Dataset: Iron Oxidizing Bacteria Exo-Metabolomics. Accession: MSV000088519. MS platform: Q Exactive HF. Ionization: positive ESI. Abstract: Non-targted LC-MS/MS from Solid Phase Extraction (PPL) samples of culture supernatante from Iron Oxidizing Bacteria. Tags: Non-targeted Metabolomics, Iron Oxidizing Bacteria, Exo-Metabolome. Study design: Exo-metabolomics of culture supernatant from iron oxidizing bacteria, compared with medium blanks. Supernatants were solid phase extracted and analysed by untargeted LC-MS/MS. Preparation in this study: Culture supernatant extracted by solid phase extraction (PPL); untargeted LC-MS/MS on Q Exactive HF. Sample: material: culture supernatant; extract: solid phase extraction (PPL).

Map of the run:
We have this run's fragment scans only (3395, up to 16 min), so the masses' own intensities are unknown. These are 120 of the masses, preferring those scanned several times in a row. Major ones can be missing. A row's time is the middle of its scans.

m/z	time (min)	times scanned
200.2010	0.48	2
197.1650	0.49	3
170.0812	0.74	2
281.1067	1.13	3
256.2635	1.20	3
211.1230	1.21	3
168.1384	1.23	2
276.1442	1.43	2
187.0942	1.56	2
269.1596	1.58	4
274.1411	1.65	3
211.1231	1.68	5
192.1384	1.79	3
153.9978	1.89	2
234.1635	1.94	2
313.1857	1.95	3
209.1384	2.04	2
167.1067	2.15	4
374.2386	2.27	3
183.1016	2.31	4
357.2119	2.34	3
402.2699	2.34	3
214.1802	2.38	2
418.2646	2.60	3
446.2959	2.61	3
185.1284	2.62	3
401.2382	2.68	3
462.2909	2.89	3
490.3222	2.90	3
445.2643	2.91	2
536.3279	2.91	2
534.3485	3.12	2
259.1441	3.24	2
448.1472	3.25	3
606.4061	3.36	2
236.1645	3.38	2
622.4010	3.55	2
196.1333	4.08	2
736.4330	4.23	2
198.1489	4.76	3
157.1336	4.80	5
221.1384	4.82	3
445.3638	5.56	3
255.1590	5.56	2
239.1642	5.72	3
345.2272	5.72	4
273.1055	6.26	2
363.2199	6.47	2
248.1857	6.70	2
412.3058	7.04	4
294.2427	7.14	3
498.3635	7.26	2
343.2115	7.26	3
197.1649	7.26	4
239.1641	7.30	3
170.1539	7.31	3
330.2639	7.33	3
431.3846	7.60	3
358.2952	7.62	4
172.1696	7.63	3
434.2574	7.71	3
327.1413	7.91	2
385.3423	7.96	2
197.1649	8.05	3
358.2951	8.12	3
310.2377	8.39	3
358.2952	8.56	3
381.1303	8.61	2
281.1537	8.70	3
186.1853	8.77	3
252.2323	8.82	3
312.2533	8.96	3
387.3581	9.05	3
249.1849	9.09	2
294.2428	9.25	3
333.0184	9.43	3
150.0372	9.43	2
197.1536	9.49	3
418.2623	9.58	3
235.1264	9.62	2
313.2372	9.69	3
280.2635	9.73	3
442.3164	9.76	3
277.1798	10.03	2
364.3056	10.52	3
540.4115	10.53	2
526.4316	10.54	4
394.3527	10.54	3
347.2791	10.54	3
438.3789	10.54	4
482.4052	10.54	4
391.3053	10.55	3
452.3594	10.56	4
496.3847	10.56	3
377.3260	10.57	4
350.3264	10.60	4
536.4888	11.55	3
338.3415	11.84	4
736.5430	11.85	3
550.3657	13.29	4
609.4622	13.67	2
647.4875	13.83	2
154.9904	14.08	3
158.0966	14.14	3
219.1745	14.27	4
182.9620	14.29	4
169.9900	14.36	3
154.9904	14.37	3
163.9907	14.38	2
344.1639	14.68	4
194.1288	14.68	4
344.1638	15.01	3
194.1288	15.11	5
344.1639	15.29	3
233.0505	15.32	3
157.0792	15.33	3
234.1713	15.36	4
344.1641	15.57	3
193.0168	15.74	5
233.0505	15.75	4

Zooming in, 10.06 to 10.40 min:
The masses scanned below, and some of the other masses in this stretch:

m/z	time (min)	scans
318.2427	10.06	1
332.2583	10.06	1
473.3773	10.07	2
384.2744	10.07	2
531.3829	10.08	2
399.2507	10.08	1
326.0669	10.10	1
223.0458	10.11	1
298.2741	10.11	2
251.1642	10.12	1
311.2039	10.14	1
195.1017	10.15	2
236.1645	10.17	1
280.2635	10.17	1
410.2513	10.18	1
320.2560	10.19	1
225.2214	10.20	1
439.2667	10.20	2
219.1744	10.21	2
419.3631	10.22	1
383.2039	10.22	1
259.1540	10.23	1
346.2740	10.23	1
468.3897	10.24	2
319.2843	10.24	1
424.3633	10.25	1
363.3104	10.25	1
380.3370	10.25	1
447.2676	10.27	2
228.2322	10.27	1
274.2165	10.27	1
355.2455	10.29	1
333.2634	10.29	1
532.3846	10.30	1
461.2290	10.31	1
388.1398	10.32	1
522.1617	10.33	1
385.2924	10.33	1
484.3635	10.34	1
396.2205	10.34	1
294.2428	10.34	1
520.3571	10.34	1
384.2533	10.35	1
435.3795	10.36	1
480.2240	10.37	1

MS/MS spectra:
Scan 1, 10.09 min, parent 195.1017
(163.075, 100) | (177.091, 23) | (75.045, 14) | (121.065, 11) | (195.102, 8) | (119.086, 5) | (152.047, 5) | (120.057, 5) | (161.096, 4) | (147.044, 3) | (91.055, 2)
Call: C11H15O3+; most likely C11H14O3 as [M+H]+. No structure assigned.
Assigned peaks:
  195.102: precursor
  177.091: C11H13O2+ loss of H2O
  163.075: C10H11O2+ loss of CH4O
  121.065: C8H9O+ loss of C3H6O2
  119.086: C9H11+ loss of C2H4O3
  75.045: C3H7O2+ loss of C8H8O

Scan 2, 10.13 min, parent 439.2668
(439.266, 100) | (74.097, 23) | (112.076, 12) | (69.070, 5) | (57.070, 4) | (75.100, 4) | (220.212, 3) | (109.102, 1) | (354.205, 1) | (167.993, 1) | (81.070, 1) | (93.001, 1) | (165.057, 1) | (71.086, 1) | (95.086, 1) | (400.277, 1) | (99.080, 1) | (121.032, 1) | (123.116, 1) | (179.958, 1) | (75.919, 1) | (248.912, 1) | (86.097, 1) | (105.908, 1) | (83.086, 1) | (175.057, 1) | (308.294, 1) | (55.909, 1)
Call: The ion is C22H40NaO7+. This ion alone may not settle the call.

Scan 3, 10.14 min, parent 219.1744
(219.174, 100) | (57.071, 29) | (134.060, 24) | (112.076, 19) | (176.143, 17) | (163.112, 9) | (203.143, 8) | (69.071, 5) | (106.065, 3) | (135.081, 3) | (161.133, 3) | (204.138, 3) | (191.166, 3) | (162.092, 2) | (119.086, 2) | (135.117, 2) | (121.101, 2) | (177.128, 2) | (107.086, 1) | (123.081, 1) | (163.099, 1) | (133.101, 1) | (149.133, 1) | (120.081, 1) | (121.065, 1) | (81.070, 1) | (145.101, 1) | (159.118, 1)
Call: The ion is C15H23O+.

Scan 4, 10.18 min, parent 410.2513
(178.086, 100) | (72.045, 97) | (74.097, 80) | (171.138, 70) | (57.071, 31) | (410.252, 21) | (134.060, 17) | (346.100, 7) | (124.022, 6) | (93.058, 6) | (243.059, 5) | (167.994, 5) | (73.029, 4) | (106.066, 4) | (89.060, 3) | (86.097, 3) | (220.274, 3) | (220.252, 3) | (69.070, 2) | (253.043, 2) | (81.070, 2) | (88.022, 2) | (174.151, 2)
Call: C20H37NNaO6+; most likely C20H37NO6 as [M+Na]+. No structure assigned. This ion alone may not settle the call.
Assigned peaks:
  410.252: precursor
  178.086: C10H12NO2+
  171.138: C10H19O2+
  134.060: C8H8NO+
  74.097: C4H12N+
  73.029: C3H5O2+
  72.045: C3H6NO+
  57.071: C4H9+

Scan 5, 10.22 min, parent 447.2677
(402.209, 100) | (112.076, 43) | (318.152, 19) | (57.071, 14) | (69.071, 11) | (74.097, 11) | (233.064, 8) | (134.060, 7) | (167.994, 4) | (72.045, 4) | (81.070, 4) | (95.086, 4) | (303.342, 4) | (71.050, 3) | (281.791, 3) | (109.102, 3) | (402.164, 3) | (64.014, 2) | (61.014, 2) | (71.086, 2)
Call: By mass alone: 112.076 C6H10NO+, 74.097 C4H12N+.

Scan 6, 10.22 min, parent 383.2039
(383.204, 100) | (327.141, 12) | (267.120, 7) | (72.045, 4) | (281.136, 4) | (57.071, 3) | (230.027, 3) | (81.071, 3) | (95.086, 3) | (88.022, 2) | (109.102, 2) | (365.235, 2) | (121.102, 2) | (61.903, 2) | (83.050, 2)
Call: Ion formula probably C18H32NaO7+.

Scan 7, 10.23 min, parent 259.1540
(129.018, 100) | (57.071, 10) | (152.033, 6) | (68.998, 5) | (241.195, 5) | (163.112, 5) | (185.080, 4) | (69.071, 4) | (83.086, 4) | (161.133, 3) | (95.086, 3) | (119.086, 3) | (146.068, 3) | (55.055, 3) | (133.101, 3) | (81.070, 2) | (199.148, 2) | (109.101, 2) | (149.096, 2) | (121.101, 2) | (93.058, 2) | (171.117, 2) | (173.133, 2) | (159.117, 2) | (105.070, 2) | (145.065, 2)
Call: C13H23O5+; most likely C13H22O5 as [M+H]+. No structure assigned.
Assigned peaks:
  163.112: C11H15O+
  129.018: C5H5O4+ loss of C8H18O
  69.071: C5H9+ loss of C8H14O5
  68.998: C3HO2+ loss of C10H22O3
  57.071: C4H9+
Structure candidates for C13H22O5 [M+H]+, most likely first:
  dibutyl 2-acetylpropanedioate, CCCCOC(=O)C(C(C)=O)C(=O)OCCCC: 0.12
  dibutyl 3-oxopentanedioate, CCCCOC(=O)CC(=O)CC(=O)OCCCC: 0.04
  not listed: 0.84

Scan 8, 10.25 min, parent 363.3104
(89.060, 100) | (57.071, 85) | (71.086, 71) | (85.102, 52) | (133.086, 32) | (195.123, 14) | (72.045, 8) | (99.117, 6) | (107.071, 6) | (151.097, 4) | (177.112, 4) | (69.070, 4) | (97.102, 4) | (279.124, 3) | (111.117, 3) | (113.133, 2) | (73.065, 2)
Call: Level 2: 3,6,9,12-Tetraoxatetracosan-1-ol | C20H42O5 | [M+H]+ | O(CCCCCCCCCCCC)CCOCCOCCOCCO Chain, branch and double-bond positions are not determined.
Assigned peaks:
  195.123: C8H19O5+ loss of C12H24
  151.097: C6H15O4+
  113.133: C8H17+
  111.117: C8H15+
  107.071: C4H11O3+
  99.117: C7H15+
  97.102: C7H13+
  85.102: C6H13+
  73.065: C4H9O+
  71.086: C5H11+
  69.070: C5H9+
  57.071: C4H9+

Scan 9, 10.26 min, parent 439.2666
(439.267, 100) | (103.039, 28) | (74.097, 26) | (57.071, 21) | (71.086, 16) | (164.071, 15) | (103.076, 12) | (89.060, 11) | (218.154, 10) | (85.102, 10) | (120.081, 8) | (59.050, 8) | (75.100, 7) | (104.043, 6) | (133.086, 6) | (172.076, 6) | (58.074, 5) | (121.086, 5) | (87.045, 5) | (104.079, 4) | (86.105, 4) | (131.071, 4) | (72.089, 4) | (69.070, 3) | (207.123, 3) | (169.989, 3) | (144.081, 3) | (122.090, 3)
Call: By mass alone: 172.076 C11H10NO+, 144.081 C10H10N+, 133.086 C6H13O3+, 131.071 C6H11O3+, 121.086 C5H13O3+, 120.081 C8H10N+, 103.076 C5H11O2+, 103.039 C4H7O3+, 89.060 C4H9O2+, 87.045 C4H7O2+, 85.102 C6H13+, 74.097 C4H12N+, 71.086 C5H11+, 69.070 C5H9+.

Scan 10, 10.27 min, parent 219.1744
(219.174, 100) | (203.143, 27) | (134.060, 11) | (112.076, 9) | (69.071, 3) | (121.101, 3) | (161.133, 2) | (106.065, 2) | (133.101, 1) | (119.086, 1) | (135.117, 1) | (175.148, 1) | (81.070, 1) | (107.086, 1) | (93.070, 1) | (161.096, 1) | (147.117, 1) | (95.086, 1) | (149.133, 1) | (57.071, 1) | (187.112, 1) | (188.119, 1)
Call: Ion formula probably C15H23O+.
Assigned peaks:
  219.174: precursor
  203.143: C14H19O+ loss of CH4
  161.133: C12H17+ loss of C3H6O
  135.117: C10H15+ loss of C5H8O
  133.101: C10H13+ loss of C5H10O
  121.101: C9H13+ loss of C6H10O
  119.086: C9H11+ loss of C6H12O
  69.071: C5H9+ loss of C10H14O

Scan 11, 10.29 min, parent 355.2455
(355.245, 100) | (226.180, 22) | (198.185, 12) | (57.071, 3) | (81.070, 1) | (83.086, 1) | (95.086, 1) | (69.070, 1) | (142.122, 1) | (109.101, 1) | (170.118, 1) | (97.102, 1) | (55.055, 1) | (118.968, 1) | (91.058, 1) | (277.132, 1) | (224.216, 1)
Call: The ion is C18H36NaO5+. This ion alone may not settle the call.

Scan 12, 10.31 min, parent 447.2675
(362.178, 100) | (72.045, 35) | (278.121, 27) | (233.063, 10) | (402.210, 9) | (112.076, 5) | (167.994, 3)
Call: By mass alone: 112.076 C6H10NO+, 72.045 C3H6NO+.

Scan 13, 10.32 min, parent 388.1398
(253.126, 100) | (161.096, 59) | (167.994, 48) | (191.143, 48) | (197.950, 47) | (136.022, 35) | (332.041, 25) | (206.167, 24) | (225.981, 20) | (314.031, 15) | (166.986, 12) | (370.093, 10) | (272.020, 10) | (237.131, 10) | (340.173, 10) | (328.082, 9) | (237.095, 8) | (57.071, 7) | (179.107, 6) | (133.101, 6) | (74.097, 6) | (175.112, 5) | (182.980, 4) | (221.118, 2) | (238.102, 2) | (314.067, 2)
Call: By mass alone: 161.096 C11H13O+, 133.101 C10H13+, 74.097 C4H12N+. Ranked ion formulas (unconfirmed): C15H27NNaO7S+, score 0.14.

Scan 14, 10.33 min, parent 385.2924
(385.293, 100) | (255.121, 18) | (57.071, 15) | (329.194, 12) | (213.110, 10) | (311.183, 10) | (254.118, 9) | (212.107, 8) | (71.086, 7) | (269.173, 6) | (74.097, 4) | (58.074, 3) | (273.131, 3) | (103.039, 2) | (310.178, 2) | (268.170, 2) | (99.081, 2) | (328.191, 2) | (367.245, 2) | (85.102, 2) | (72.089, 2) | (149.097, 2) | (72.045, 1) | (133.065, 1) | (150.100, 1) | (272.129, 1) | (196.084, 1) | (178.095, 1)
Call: Appears at about the same time as scan 8, and together they fit one molecule, C20H42O5, as [M+H]+ there and [M+Na]+ here. The ion is then C20H42NaO5+.

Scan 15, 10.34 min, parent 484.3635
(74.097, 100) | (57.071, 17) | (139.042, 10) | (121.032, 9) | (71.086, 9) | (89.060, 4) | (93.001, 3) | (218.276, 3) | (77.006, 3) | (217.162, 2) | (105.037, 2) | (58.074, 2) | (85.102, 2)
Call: Ion formula probably C27H50NO6+. This ion alone may not settle the call.
Assigned peaks:
  74.097: C4H12N+
  71.086: C5H11+
  57.071: C4H9+

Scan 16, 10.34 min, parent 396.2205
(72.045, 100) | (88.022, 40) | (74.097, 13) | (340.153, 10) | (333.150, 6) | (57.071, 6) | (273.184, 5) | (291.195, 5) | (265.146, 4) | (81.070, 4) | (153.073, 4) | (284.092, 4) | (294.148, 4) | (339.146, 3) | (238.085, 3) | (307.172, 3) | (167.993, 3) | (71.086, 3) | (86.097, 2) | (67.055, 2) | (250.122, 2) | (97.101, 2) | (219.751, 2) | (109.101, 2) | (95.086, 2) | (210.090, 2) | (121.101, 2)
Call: Ranked ion formulas (unconfirmed): C21H34NO4S+, score 0.66. The first would be C21H33NO4S as [M+H]+. Under C21H34NO4S+: peaks explained: 88.022 C3H6NS+, 81.070 C6H9+, 74.097 C4H12N+, 72.045 C3H6NO+, 57.071 C4H9+.

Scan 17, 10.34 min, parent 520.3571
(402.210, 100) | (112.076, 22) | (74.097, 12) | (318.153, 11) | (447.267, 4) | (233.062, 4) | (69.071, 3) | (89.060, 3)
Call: By mass alone: 112.076 C6H10NO+, 74.097 C4H12N+.

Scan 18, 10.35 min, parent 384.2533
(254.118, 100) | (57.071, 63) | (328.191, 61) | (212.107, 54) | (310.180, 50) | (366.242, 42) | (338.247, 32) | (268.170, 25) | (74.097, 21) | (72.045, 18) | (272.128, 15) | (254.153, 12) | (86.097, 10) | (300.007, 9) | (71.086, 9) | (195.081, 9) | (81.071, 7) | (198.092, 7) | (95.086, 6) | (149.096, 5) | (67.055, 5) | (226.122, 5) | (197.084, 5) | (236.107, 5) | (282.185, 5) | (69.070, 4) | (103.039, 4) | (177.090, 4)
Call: C24H34NO3+; most likely C24H33NO3 as [M+H]+. No structure assigned.
Assigned peaks:
  328.191: C20H26NO3+ loss of C4H8
  310.180: C20H24NO2+ loss of C4H10O
  268.170: C18H22NO+ loss of C6H12O2
  254.118: C16H16NO2+ loss of C8H18O
  226.122: C15H16NO+ loss of C9H18O2
  212.107: C14H14NO+ loss of C10H20O2
  198.092: C13H12NO+ loss of C11H22O2
  195.081: C14H11O+ loss of C10H23NO2
  149.096: C10H13O+
  103.039: C4H7O3+
  95.086: C7H11+
  86.097: C5H12N+
  81.071: C6H9+
  74.097: C4H12N+
  72.045: C3H6NO+
  71.086: C5H11+
  69.070: C5H9+
  67.055: C5H7+
  57.071: C4H9+

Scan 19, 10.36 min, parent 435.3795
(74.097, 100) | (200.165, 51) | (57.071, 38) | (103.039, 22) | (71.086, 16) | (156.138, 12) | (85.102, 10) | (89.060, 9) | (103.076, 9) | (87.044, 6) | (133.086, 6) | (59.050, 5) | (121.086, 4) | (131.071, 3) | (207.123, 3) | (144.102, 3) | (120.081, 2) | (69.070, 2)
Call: The ion is C23H51N2O5+. This ion alone may not settle the call.
Assigned peaks:
  200.165: C11H22NO2+
  156.138: C9H18NO+
  103.076: C5H11O2+
  103.039: C4H7O3+
  87.044: C4H7O2+
  85.102: C6H13+
  74.097: C4H12N+
  71.086: C5H11+
  59.050: C3H7O+
  57.071: C4H9+

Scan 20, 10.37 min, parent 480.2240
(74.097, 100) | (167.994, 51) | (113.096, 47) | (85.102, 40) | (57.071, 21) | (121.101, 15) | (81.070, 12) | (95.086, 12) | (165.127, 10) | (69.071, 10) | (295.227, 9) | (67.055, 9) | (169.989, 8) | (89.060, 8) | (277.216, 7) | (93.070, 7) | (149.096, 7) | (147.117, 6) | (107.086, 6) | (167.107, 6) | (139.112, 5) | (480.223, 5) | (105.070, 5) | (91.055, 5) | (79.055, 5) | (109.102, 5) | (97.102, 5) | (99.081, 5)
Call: By mass alone: 165.127 C11H17O+, 149.096 C10H13O+, 139.112 C9H15O+, 121.101 C9H13+, 113.096 C7H13O+, 107.086 C8H11+, 95.086 C7H11+, 93.070 C7H9+, 89.060 C4H9O2+, 85.102 C6H13+, 81.070 C6H9+, 74.097 C4H12N+, 69.071 C5H9+, 67.055 C5H7+. Ranked ion formulas (unconfirmed): C24H34NO9+, score 0.15.

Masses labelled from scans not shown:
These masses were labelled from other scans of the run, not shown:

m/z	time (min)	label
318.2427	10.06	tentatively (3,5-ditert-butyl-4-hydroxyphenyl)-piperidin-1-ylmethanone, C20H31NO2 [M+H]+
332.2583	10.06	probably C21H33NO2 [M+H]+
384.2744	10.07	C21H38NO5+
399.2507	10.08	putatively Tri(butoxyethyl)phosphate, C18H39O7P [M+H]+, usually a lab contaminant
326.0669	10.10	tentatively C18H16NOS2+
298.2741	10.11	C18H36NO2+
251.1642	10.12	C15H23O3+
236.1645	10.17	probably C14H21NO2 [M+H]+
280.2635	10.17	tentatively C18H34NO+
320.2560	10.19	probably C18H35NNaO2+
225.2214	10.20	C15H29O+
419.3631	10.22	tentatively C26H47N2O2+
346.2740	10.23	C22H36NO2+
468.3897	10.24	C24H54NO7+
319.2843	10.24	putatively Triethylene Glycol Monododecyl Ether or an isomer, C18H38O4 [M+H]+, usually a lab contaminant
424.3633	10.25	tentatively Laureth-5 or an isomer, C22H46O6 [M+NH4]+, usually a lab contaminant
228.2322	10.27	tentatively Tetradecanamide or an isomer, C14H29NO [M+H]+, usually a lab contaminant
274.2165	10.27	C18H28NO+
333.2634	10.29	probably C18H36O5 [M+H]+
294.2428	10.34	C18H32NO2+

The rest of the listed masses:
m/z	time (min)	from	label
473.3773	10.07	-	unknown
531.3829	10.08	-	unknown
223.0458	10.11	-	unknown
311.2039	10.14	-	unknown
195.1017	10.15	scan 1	probably C11H14O3 [M+H]+
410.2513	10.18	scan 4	probably C20H37NO6 [M+Na]+
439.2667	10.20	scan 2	probably C22H40NaO7+
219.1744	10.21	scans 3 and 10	probably C15H23O+
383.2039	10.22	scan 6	tentatively C18H32NaO7+
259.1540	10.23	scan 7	probably C13H22O5 [M+H]+
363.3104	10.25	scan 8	putatively 3,6,9,12-Tetraoxatetracosan-1-ol or an isomer, C20H42O5 [M+H]+, usually a lab contaminant
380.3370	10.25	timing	probably [M+NH4]+ of the molecule that gives 363.3104 (putatively 3,6,9,12-Tetraoxatetracosan-1-ol or an isomer), usually a lab contaminant
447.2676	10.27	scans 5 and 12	unknown
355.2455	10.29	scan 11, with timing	probably [M+Na]+ of the molecule that gives 333.2634 (C18H36O5)
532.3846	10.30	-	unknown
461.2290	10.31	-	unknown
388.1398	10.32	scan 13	unknown
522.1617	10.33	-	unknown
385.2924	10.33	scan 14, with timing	probably [M+Na]+ of the molecule that gives 363.3104 (putatively 3,6,9,12-Tetraoxatetracosan-1-ol or an isomer), usually a lab contaminant
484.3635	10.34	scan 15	tentatively C27H50NO6+
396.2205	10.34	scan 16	unknown
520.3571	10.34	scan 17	unknown
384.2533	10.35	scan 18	probably C24H33NO3 [M+H]+
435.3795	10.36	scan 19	probably C23H51N2O5+
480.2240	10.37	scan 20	unknown

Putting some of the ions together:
- At 10.25 min, 3 masses probably come from one molecule, putatively 3,6,9,12-Tetraoxatetracosan-1-ol or an isomer (C20H42O5), usually a lab contaminant: 363.3104 [M+H]+, 385.2924 [M+Na]+ and 380.3370 [M+NH4]+.
- At 10.29 min, 2 masses probably come from one molecule, C18H36O5: 333.2634 [M+H]+ and 355.2455 [M+Na]+.